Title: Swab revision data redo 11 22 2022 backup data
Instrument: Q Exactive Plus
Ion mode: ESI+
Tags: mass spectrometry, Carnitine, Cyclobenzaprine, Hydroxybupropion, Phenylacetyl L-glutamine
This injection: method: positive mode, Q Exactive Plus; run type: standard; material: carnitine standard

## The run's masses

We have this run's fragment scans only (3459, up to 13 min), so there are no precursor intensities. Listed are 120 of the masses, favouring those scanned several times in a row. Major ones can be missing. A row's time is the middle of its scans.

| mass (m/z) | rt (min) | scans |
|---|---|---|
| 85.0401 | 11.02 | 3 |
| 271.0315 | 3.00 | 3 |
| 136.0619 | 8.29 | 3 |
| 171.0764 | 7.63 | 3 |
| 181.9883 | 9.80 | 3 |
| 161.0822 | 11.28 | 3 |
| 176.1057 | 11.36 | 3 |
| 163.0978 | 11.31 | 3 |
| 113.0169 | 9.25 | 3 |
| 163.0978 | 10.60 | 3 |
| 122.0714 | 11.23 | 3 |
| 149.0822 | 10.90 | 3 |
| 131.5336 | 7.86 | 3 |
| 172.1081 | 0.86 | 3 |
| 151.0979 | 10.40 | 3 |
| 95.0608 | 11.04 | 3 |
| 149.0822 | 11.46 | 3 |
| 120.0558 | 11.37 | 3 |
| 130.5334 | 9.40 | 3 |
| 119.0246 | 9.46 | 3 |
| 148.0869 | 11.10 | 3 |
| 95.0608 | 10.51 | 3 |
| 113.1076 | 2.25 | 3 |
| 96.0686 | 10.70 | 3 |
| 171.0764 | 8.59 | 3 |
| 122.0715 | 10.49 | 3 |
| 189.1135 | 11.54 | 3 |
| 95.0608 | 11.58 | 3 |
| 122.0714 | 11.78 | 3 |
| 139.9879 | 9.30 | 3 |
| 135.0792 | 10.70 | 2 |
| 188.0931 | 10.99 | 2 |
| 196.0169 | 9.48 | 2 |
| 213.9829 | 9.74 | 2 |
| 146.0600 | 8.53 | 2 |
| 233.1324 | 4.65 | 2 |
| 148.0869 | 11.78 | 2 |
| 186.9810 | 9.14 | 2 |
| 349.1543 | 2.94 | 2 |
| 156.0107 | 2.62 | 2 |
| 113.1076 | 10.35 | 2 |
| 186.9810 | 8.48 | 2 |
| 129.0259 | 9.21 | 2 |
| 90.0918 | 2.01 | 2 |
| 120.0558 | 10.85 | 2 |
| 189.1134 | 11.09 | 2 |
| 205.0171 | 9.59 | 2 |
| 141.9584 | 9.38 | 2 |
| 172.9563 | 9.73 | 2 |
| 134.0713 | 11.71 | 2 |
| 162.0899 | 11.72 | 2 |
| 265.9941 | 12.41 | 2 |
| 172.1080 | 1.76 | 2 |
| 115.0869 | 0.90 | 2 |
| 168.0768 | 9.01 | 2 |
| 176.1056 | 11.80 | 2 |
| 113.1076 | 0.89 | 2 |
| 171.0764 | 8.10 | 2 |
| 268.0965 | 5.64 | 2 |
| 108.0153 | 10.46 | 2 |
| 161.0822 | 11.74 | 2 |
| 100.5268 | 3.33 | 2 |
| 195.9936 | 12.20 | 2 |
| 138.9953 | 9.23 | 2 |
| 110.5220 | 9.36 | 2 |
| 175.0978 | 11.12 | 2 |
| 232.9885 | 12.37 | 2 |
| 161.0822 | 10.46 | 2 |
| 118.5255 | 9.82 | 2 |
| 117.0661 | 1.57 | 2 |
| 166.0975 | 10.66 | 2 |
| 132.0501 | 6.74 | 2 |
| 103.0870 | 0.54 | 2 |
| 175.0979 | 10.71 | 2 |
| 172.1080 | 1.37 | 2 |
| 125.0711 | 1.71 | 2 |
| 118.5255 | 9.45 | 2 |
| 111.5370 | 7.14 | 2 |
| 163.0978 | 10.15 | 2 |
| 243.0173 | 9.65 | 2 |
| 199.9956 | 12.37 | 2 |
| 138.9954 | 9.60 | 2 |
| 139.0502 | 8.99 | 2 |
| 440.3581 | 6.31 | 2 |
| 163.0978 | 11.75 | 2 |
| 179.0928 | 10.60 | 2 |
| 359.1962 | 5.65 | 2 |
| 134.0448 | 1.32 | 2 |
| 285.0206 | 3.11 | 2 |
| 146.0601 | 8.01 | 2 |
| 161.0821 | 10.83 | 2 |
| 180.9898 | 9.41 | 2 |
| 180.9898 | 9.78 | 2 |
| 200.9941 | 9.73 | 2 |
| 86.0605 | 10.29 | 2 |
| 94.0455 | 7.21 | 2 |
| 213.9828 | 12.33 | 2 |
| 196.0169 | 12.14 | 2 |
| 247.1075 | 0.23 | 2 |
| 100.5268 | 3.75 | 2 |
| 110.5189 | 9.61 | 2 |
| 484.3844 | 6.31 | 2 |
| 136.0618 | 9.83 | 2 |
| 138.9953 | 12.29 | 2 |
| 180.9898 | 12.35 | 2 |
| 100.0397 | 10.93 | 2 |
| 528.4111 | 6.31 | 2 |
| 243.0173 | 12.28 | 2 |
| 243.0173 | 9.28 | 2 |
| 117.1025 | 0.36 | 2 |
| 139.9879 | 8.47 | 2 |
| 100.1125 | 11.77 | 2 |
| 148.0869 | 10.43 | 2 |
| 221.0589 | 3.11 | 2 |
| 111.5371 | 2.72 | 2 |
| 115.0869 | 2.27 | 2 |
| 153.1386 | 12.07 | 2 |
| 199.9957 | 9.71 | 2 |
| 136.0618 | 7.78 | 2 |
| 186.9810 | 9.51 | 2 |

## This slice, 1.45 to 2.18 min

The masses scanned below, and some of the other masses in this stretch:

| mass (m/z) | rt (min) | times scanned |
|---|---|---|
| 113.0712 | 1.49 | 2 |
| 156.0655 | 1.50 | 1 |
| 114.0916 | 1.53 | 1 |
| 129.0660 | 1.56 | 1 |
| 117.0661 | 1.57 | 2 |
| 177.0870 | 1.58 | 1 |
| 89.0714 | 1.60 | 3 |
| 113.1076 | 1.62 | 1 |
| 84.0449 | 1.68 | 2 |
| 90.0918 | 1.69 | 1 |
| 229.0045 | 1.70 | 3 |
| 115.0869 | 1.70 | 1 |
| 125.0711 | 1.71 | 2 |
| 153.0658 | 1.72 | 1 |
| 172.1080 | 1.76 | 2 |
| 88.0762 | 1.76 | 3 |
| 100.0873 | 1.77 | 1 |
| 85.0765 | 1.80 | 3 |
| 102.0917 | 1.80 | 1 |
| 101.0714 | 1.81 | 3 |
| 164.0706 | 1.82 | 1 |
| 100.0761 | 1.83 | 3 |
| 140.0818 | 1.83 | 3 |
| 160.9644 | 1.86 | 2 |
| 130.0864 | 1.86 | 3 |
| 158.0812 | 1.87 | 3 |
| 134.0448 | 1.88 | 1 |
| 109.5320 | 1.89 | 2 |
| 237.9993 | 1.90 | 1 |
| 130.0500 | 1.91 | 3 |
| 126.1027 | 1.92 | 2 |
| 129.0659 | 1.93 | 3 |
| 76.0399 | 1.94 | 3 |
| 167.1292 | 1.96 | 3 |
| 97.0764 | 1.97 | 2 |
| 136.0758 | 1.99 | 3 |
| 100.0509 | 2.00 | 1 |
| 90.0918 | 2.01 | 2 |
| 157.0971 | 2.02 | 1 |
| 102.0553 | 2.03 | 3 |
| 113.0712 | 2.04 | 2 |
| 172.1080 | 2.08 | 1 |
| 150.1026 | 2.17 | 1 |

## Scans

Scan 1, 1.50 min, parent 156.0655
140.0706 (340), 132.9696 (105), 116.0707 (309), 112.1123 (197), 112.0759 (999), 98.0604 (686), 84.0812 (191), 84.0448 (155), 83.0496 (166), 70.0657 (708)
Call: The ion is C7H10NO3+.
Annotated peaks: 70.0657 C4H8N+ (C3H2O3 lost); 83.0496 C5H7O+ (C2H3NO2 lost); 84.0448 C4H6NO+ (C3H4O2 lost); 84.0812 C5H10N+ (C2O3 lost); 98.0604 C5H8NO+ (C2H2O2 lost); 112.0759 C6H10NO+ (CO2 lost)

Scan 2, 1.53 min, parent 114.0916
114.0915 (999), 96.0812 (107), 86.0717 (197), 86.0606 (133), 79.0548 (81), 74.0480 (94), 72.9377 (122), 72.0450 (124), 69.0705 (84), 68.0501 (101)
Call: The ion is C6H12NO+.
Annotated peaks: 68.0501 C4H6N+ (C2H6O lost); 69.0705 C5H9+ (CH3NO lost); 72.0450 C3H6NO+ (C3H6 lost); 79.0548 C6H7+ (H2O + NH3 lost); 86.0606 C4H8NO+ (C2H4 lost); 96.0812 C6H10N+ (H2O lost); 114.0915 C6H12NO+ precursor

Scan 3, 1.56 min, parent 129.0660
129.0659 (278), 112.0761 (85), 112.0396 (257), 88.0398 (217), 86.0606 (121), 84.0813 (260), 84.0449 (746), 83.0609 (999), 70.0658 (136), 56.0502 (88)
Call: The ion is C5H9N2O2+.
Possible structures for C5H10N2O3 [M+H-H2O]+ (probability): Glutamine, NC(=O)CCC(N)C(=O)O 0.22; other 0.78
Annotated peaks: 56.0502 C3H6N+ (C2H3NO2 lost); 70.0658 C4H8N+ (CHNO2 lost); 83.0609 C4H7N2+ (CH2O2 lost); 84.0449 C4H6NO+ (CH3NO lost); 86.0606 C4H8NO+ (HNCO lost); 88.0398 C3H6NO2+ (C2H3N lost); 112.0396 C5H6NO2+ (NH3 lost); 129.0659 C5H9N2O2+ precursor

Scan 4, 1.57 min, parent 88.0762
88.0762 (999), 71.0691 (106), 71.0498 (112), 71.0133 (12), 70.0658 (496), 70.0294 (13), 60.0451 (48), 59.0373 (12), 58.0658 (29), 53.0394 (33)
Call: Likely formula C4H9NO ([M+H]+, ion C4H10NO+).
Possible structures for C4H9NO [M+H]+ (probability): 2-(1-Aziridinyl)ethanol, OCCN1CC1 0.08; pyrrolidin-3-ol, OC1CCNC1 0.04; other 0.88
Annotated peaks: 53.0394 C4H5+ (H2O + NH3 lost); 58.0658 C3H8N+ (CH2O lost); 60.0451 C2H6NO+ (C2H4 lost); 70.0658 C4H8N+ (H2O lost); 71.0498 C4H7O+ (NH3 lost); 88.0762 C4H10NO+ precursor

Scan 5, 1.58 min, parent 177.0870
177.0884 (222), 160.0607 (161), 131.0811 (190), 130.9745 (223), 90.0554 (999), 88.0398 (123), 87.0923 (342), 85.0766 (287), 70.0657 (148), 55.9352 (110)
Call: The ion is C6H13N2O4+. Likely class: Carboxylic acids and derivatives.
Annotated peaks: 70.0657 C4H8N+ (C2H5NO4 lost); 85.0766 C4H9N2+ (C2H4O4 lost); 87.0923 C4H11N2+ (C2H2O4 lost); 88.0398 C3H6NO2+ (C3H7NO2 lost); 90.0554 C3H8NO2+ (C3H5NO2 lost); 131.0811 C5H11N2O2+ (CH2O2 lost); 160.0607 C6H10NO4+ (NH3 lost); 177.0884 C6H13N2O4+ precursor

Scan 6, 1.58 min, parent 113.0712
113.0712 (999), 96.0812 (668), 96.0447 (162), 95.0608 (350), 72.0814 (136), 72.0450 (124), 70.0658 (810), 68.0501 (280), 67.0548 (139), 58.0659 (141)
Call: The ion is C5H9N2O+.
Annotated peaks: 58.0659 C3H8N+ (C2HNO lost); 68.0501 C4H6N+ (CH3NO lost); 70.0658 C4H8N+ (HNCO lost); 72.0450 C3H6NO+ (C2H3N lost); 95.0608 C5H7N2+ (H2O lost); 96.0447 C5H6NO+ (NH3 lost); 113.0712 C5H9N2O+ precursor

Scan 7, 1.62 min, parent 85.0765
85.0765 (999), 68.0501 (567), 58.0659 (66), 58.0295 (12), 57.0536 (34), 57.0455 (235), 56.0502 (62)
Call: Best ion formula, uncertain: C4H9N2+.
Annotated peaks: 56.0502 C3H6N+ (CH3N lost); 57.0455 C2H5N2+ (C2H4 lost); 58.0659 C3H8N+ (HCN lost); 68.0501 C4H6N+ (NH3 lost); 85.0765 C4H9N2+ precursor

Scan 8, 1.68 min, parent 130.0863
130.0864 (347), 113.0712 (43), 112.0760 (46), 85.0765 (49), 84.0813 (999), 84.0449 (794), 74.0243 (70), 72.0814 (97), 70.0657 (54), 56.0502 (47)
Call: The ion is C6H12NO2+.
Annotated peaks: 56.0502 C3H6N+ (C3H6O2 lost); 70.0657 C4H8N+ (C2H4O2 lost); 72.0814 C4H10N+ (C2H2O2 lost); 74.0243 C2H4NO2+ (C4H8 lost); 84.0449 C4H6NO+ (C2H6O lost); 84.0813 C5H10N+ (CH2O2 lost); 112.0760 C6H10NO+ (H2O lost); 130.0864 C6H12NO2+ precursor

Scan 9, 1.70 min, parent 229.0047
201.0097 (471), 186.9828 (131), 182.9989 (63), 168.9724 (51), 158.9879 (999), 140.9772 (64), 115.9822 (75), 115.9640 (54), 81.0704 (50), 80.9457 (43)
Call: Neutral losses: CO to 201.0097.

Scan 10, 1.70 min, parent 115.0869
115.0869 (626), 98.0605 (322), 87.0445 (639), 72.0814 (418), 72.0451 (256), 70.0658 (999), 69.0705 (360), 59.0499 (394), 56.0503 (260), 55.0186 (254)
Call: Neutral losses: NH3 to 98.0605, HNCO to 72.0814, CH3NO to 70.0658. Small ions: 98.0605 C5H8NO+, 72.0814 C4H10N+, 72.0451 C3H6NO+, 70.0658 C4H8N+, 69.0705 C5H9+, 59.0499 C3H7O+, 56.0503 C3H6N+, 55.0186 C3H3O+. Often a marker: 70.0658 (proline immonium); isomers are possible.

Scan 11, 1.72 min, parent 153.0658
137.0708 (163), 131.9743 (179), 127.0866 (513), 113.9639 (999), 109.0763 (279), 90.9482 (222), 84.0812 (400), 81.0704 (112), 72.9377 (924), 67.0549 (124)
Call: Best ion formula, uncertain: C7H9N2O2+. Some main peaks are unassigned, so the spectrum may be mixed.

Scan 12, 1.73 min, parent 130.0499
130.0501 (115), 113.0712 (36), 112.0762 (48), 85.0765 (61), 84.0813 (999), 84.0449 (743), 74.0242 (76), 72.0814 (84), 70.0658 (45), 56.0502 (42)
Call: The ion is C5H8NO3+.

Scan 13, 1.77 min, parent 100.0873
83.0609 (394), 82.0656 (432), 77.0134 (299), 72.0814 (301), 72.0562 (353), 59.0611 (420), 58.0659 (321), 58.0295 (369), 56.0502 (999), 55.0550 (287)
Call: Best ion formula, uncertain: C4H10N3+.

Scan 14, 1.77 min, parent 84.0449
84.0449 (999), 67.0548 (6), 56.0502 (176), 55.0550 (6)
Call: Likely formula C4H5NO ([M+H]+, ion C4H6NO+).
Annotated peaks: 56.0502 C3H6N+ (CO lost); 84.0449 C4H6NO+ precursor

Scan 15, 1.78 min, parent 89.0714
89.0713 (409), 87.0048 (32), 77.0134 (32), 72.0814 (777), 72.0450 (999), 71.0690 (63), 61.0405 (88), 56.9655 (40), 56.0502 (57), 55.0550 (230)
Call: Likely formula C3H8N2O ([M+H]+, ion C3H9N2O+).

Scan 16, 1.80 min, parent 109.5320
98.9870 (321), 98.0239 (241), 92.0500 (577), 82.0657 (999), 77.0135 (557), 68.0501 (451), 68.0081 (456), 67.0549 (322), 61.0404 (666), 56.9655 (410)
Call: Not annotated.

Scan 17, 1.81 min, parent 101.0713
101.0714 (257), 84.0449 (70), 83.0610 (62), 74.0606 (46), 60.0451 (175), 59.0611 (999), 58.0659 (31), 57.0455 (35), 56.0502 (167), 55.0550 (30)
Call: The ion is C4H9N2O+.
Annotated peaks: 56.0502 C3H6N+ (CH3NO lost); 59.0611 C2H7N2+ (C2H2O lost); 60.0451 C2H6NO+ (C2H3N lost); 74.0606 C3H8NO+ (HCN lost); 83.0610 C4H7N2+ (H2O lost); 84.0449 C4H6NO+ (NH3 lost); 101.0714 C4H9N2O+ precursor

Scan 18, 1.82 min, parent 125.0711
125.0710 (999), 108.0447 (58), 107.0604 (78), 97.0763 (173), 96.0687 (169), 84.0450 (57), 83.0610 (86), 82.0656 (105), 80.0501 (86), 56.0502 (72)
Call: The ion is C6H9N2O+.
Annotated peaks: 56.0502 C3H6N+ (C3H3NO lost); 80.0501 C5H6N+ (CH3NO lost); 82.0656 C5H8N+ (HNCO lost); 83.0610 C4H7N2+ (C2H2O lost); 84.0450 C4H6NO+ (C2H3N lost); 97.0763 C5H9N2+ (CO lost); 107.0604 C6H7N2+ (H2O lost); 108.0447 C6H6NO+ (NH3 lost); 125.0710 C6H9N2O+ precursor

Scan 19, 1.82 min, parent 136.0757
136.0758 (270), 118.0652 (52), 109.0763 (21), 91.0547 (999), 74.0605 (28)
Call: The ion is C8H10NO+.
Annotated peaks: 91.0547 C7H7+ (CH3NO lost); 118.0652 C8H8N+ (H2O lost); 136.0758 C8H10NO+ precursor

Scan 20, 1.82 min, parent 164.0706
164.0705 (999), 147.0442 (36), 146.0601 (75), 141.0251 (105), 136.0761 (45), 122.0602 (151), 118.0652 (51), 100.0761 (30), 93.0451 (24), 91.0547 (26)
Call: Likely formula C9H9NO2 ([M+H]+, ion C9H10NO2+).
Annotated peaks: 91.0547 C7H7+ (C2H3NO2 lost); 118.0652 C8H8N+ (CH2O2 lost); 122.0602 C7H8NO+ (C2H2O lost); 136.0761 C8H10NO+ (CO lost); 146.0601 C9H8NO+ (H2O lost); 147.0442 C9H7O2+ (NH3 lost); 164.0705 C9H10NO2+ precursor

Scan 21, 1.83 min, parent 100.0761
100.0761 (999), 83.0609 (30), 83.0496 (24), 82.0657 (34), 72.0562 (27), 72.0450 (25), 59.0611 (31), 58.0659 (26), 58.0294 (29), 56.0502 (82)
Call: The ion is C5H10NO+.
Annotated peaks: 56.0502 C3H6N+ (C2H4O lost); 58.0294 C2H4NO+ (C3H6 lost); 58.0659 C3H8N+ (C2H2O lost); 72.0450 C3H6NO+ (C2H4 lost); 82.0657 C5H8N+ (H2O lost); 83.0496 C5H7O+ (NH3 lost); 100.0761 C5H10NO+ precursor

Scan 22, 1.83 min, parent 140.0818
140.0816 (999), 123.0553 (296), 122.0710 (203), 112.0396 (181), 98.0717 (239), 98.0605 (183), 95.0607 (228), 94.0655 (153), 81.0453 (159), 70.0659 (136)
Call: The ion is C6H10N3O+.
Annotated peaks: 70.0659 C4H8N+ (C2H2N2O lost); 81.0453 C4H5N2+ (C2H5NO lost); 95.0607 C5H7N2+ (CH3NO lost); 98.0605 C5H8NO+ (CH2N2 lost); 98.0717 C4H8N3+ (C2H2O lost); 122.0710 C6H8N3+ (H2O lost); 123.0553 C6H7N2O+ (NH3 lost); 140.0816 C6H10N3O+ precursor

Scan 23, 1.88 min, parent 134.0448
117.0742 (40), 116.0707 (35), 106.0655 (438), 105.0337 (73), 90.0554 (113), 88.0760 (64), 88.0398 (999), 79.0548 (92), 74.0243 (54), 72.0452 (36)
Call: Likely formula C4H7NO4 ([M+H]+, ion C4H8NO4+).
Annotated peaks: 74.0243 C2H4NO2+ (C2H4O2 lost); 88.0398 C3H6NO2+ (CH2O2 lost); 90.0554 C3H8NO2+ (CO2 lost)

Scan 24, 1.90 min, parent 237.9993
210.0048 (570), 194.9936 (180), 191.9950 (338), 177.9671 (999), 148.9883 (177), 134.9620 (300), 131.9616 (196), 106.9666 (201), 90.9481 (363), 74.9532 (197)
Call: Likely inorganic or metal-containing ion.

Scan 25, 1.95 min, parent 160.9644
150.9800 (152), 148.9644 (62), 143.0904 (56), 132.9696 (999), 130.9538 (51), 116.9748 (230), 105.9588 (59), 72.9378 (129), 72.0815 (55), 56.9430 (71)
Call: Likely inorganic or metal-containing ion.

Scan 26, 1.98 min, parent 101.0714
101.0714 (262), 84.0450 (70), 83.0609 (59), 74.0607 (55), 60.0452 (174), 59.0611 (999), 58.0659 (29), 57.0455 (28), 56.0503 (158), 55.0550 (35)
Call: The ion is C4H9N2O+.
Annotated peaks: 56.0503 C3H6N+ (CH3NO lost); 59.0611 C2H7N2+ (C2H2O lost); 60.0452 C2H6NO+ (C2H3N lost); 74.0607 C3H8NO+ (HCN lost); 83.0609 C4H7N2+ (H2O lost); 84.0450 C4H6NO+ (NH3 lost); 101.0714 C4H9N2O+ precursor

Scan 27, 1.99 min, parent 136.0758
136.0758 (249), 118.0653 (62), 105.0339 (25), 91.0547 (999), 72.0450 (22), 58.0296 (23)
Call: The ion is C8H10NO+.
Annotated peaks: 91.0547 C7H7+ (CH3NO lost); 118.0653 C8H8N+ (H2O lost); 136.0758 C8H10NO+ precursor

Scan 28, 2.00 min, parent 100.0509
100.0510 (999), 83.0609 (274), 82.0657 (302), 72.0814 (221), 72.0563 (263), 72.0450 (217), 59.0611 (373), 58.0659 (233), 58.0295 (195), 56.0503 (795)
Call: Neutral losses: CO to 72.0563. Small ions: 72.0450 C3H6NO+, 58.0295 C2H4NO+, 56.0503 C3H6N+.

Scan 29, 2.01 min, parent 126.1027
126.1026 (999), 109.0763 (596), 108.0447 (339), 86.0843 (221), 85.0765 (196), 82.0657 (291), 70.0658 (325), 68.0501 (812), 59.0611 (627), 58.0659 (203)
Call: Likely formula C6H11N3 ([M+H]+, ion C6H12N3+).
Annotated peaks: 58.0659 C3H8N+ (C3H4N2 lost); 59.0611 C2H7N2+ (C4H5N lost); 68.0501 C4H6N+ (C2H6N2 lost); 70.0658 C4H8N+ (C2H4N2 lost); 82.0657 C5H8N+ (CH4N2 lost); 85.0765 C4H9N2+ (C2H3N lost); 109.0763 C6H9N2+ (NH3 lost); 126.1026 C6H12N3+ precursor

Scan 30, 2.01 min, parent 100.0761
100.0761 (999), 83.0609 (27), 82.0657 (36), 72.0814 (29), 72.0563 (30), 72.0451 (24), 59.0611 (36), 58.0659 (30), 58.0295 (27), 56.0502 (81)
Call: The ion is C5H10NO+.
Annotated peaks: 56.0502 C3H6N+ (C2H4O lost); 58.0295 C2H4NO+ (C3H6 lost); 58.0659 C3H8N+ (C2H2O lost); 72.0451 C3H6NO+ (C2H4 lost); 72.0814 C4H10N+ (CO lost); 82.0657 C5H8N+ (H2O lost); 100.0761 C5H10NO+ precursor

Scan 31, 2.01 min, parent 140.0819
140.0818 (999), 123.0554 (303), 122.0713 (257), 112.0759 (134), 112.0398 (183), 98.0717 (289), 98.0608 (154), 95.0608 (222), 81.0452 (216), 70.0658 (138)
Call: The ion is C6H10N3O+.
Annotated peaks: 70.0658 C4H8N+ (C2H2N2O lost); 81.0452 C4H5N2+ (C2H5NO lost); 95.0608 C5H7N2+ (CH3NO lost); 98.0608 C5H8NO+ (CH2N2 lost); 98.0717 C4H8N3+ (C2H2O lost); 122.0713 C6H8N3+ (H2O lost); 123.0554 C6H7N2O+ (NH3 lost); 140.0818 C6H10N3O+ precursor

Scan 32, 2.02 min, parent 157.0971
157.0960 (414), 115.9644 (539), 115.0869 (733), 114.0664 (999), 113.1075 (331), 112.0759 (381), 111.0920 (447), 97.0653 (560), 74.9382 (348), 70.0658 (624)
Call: Likely formula C7H12N2O2 ([M+H]+, ion C7H13N2O2+).
Annotated peaks: 70.0658 C4H8N+ (C3H5NO2 lost); 97.0653 C6H9O+ (CH4N2O lost); 111.0920 C6H11N2+ (CH2O2 lost); 112.0759 C6H10NO+ (CH3NO lost); 113.1075 C6H13N2+ (CO2 lost); 115.0869 C5H11N2O+ (C2H2O lost); 157.0960 C7H13N2O2+ precursor

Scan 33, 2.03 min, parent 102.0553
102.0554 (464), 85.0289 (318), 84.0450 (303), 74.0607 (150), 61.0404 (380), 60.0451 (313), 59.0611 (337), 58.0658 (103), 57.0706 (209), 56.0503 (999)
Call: The ion is C4H8NO2+.
Possible structures (probability): Homoserine lactone, NC1CCOC1=O as [M+H]+ 0.12; 2-aminobut-3-enoic acid, C=CC(N)C(=O)O as [M+H]+ 0.06; 4-aminooxolan-2-one, NC1COC(=O)C1 as [M+H]+ 0.05; .gamma.-Amino-.beta.-hydroxybutyric acid, NCC(O)CC(=O)O as [M+H-H2O]+ 0.05; 5-aminooxolan-2-one, NC1CCC(=O)O1 as [M+H]+ 0.04; other 0.68
Annotated peaks: 56.0503 C3H6N+ (CH2O2 lost); 58.0658 C3H8N+ (CO2 lost); 60.0451 C2H6NO+ (C2H2O lost); 74.0607 C3H8NO+ (CO lost); 84.0450 C4H6NO+ (H2O lost); 85.0289 C4H5O2+ (NH3 lost); 102.0554 C4H8NO2+ precursor

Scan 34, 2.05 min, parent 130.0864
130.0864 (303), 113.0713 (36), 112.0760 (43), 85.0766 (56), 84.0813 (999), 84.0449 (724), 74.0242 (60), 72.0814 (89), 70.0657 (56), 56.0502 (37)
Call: The ion is C6H12NO2+.
Annotated peaks: 70.0657 C4H8N+ (C2H4O2 lost); 72.0814 C4H10N+ (C2H2O2 lost); 74.0242 C2H4NO2+ (C4H8 lost); 84.0449 C4H6NO+ (C2H6O lost); 84.0813 C5H10N+ (CH2O2 lost); 112.0760 C6H10NO+ (H2O lost); 130.0864 C6H12NO2+ precursor

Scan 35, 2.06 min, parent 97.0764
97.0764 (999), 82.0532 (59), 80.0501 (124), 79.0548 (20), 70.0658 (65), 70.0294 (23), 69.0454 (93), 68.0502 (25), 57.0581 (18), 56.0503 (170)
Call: The ion is C5H9N2+.
Annotated peaks: 56.0503 C3H6N+ (C2H3N lost); 68.0502 C4H6N+ (CH3N lost); 69.0454 C3H5N2+ (C2H4 lost); 70.0658 C4H8N+ (HCN lost); 80.0501 C5H6N+ (NH3 lost); 97.0764 C5H9N2+ precursor

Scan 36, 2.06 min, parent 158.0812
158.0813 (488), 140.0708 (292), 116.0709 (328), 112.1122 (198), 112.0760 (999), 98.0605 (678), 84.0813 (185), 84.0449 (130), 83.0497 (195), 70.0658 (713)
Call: The ion is C7H12NO3+.
Annotated peaks: 70.0658 C4H8N+ (C3H4O3 lost); 83.0497 C5H7O+ (C2H5NO2 lost); 84.0449 C4H6NO+ (C3H6O2 lost); 84.0813 C5H10N+ (C2H2O3 lost); 98.0605 C5H8NO+ (C2H4O2 lost); 112.0760 C6H10NO+ (CH2O2 lost); 116.0709 C5H10NO2+ (C2H2O lost); 140.0708 C7H10NO2+ (H2O lost); 158.0813 C7H12NO3+ precursor

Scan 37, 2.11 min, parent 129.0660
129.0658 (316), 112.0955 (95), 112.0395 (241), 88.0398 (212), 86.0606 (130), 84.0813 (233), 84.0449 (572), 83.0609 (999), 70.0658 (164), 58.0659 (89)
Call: The ion is C5H9N2O2+.
Possible structures for C5H10N2O3 [M+H-H2O]+ (probability): Glutamine, NC(=O)CCC(N)C(=O)O 0.22; other 0.78
Annotated peaks: 58.0659 C3H8N+ (C2HNO2 lost); 70.0658 C4H8N+ (CHNO2 lost); 83.0609 C4H7N2+ (CH2O2 lost); 84.0449 C4H6NO+ (CH3NO lost); 86.0606 C4H8NO+ (HNCO lost); 88.0398 C3H6NO2+ (C2H3N lost); 112.0395 C5H6NO2+ (NH3 lost); 129.0658 C5H9N2O2+ precursor

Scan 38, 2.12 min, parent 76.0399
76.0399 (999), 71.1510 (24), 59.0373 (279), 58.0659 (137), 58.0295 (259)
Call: Likely formula C2H5NO2 ([M+H]+, ion C2H6NO2+).
Possible structures for C2H5NO2 [M+H]+ (probability): aci-nitroethane, CC=[N+]([O-])O 0.22; Acetohydroxamic acid, CC(=O)NO 0.11; N-hydroxy-N-methylformamide, CN(O)C=O 0.04; N-methoxymethanimine oxide, C=[N+]([O-])OC 0.03; other 0.60
Annotated peaks: 58.0295 C2H4NO+ (H2O lost); 76.0399 C2H6NO2+ precursor

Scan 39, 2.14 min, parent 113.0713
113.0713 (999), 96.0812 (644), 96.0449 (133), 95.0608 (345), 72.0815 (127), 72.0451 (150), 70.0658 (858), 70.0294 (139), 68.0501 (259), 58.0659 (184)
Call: The ion is C5H9N2O+.
Annotated peaks: 58.0659 C3H8N+ (C2HNO lost); 68.0501 C4H6N+ (CH3NO lost); 70.0294 C3H4NO+ (C2H5N lost); 70.0658 C4H8N+ (HNCO lost); 72.0451 C3H6NO+ (C2H3N lost); 95.0608 C5H7N2+ (H2O lost); 96.0449 C5H6NO+ (NH3 lost); 113.0713 C5H9N2O+ precursor

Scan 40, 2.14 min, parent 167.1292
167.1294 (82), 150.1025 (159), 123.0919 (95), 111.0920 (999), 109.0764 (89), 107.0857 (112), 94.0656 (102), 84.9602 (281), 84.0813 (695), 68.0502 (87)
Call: The ion is C8H15N4+.
Annotated peaks: 68.0502 C4H6N+ (C4H9N3 lost); 84.0813 C5H10N+ (C3H5N3 lost); 94.0656 C6H8N+ (C2H7N3 lost); 109.0764 C6H9N2+ (C2H6N2 lost); 111.0920 C6H11N2+ (C2H4N2 lost); 123.0919 C7H11N2+ (CH4N2 lost); 150.1025 C8H12N3+ (NH3 lost); 167.1294 C8H15N4+ precursor

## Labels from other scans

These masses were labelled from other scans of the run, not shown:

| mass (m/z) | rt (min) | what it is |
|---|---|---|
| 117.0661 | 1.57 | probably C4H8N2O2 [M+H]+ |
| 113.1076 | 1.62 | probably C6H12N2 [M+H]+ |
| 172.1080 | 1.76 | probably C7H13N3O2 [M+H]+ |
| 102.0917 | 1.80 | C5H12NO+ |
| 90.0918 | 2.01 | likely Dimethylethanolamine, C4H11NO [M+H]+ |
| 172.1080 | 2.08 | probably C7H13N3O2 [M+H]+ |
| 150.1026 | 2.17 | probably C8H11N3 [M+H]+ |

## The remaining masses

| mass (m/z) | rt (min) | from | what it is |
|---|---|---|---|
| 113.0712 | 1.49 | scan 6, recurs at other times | C5H9N2O+ (perhaps background, or a peak's tail) |
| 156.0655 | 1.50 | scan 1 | C7H10NO3+ |
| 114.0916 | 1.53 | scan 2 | C6H12NO+ |
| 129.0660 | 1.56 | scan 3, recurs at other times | C5H9N2O2+ (perhaps background, or a peak's tail) |
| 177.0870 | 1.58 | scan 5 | C6H13N2O4+ |
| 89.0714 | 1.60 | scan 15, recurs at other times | probably C3H8N2O [M+H]+ (perhaps background, or a peak's tail) |
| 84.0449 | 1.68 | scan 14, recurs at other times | probably C4H5NO [M+H]+ (perhaps background, or a peak's tail) |
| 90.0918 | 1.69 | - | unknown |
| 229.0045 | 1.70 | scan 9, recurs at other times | unknown (perhaps background, or a peak's tail) |
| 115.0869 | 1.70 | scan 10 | unknown |
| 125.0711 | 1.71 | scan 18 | C6H9N2O+ |
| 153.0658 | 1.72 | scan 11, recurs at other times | tentatively C7H9N2O2+ (the spectrum may be mixed) (perhaps background, or a peak's tail) |
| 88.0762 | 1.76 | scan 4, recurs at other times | probably C4H9NO [M+H]+ (perhaps background, or a peak's tail) |
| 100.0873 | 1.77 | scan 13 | tentatively C4H10N3+ |
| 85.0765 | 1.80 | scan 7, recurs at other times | tentatively C4H9N2+ (perhaps background, or a peak's tail) |
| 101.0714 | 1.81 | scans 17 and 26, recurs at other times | C4H9N2O+ (perhaps background, or a peak's tail) |
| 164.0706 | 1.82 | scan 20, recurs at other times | probably C9H9NO2 [M+H]+ (perhaps background, or a peak's tail) |
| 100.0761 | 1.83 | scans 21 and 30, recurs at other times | C5H10NO+ (perhaps background, or a peak's tail) |
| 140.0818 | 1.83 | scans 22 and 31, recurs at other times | C6H10N3O+ (perhaps background, or a peak's tail) |
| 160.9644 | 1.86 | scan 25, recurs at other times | probably an inorganic or metal-containing ion (perhaps background, or a peak's tail) |
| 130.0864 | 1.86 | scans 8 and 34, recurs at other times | C6H12NO2+ (perhaps background, or a peak's tail) |
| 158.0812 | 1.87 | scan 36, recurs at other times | C7H12NO3+ (perhaps background, or a peak's tail) |
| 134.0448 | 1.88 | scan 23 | probably C4H7NO4 [M+H]+ |
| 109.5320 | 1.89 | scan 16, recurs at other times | unknown (perhaps background, or a peak's tail) |
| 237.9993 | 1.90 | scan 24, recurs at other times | probably an inorganic or metal-containing ion (perhaps background, or a peak's tail) |
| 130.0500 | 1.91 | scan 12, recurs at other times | probably C5H8NO3+ (perhaps background, or a peak's tail) |
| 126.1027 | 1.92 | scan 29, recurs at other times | probably C6H11N3 [M+H]+ (perhaps background, or a peak's tail) |
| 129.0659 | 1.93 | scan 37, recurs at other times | C5H9N2O2+ (perhaps background, or a peak's tail) |
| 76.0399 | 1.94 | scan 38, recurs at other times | probably C2H5NO2 [M+H]+ (perhaps background, or a peak's tail) |
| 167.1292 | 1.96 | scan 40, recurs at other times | C8H15N4+ (perhaps background, or a peak's tail) |
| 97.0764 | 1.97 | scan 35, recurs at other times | C5H9N2+ (perhaps background, or a peak's tail) |
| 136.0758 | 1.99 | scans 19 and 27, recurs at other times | C8H10NO+ (perhaps background, or a peak's tail) |
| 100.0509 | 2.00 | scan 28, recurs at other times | unknown (perhaps background, or a peak's tail) |
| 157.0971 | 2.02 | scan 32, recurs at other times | probably C7H12N2O2 [M+H]+ (perhaps background, or a peak's tail) |
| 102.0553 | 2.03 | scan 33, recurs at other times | C4H8NO2+ (perhaps background, or a peak's tail) |
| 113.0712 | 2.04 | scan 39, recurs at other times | C5H9N2O+ (perhaps background, or a peak's tail) |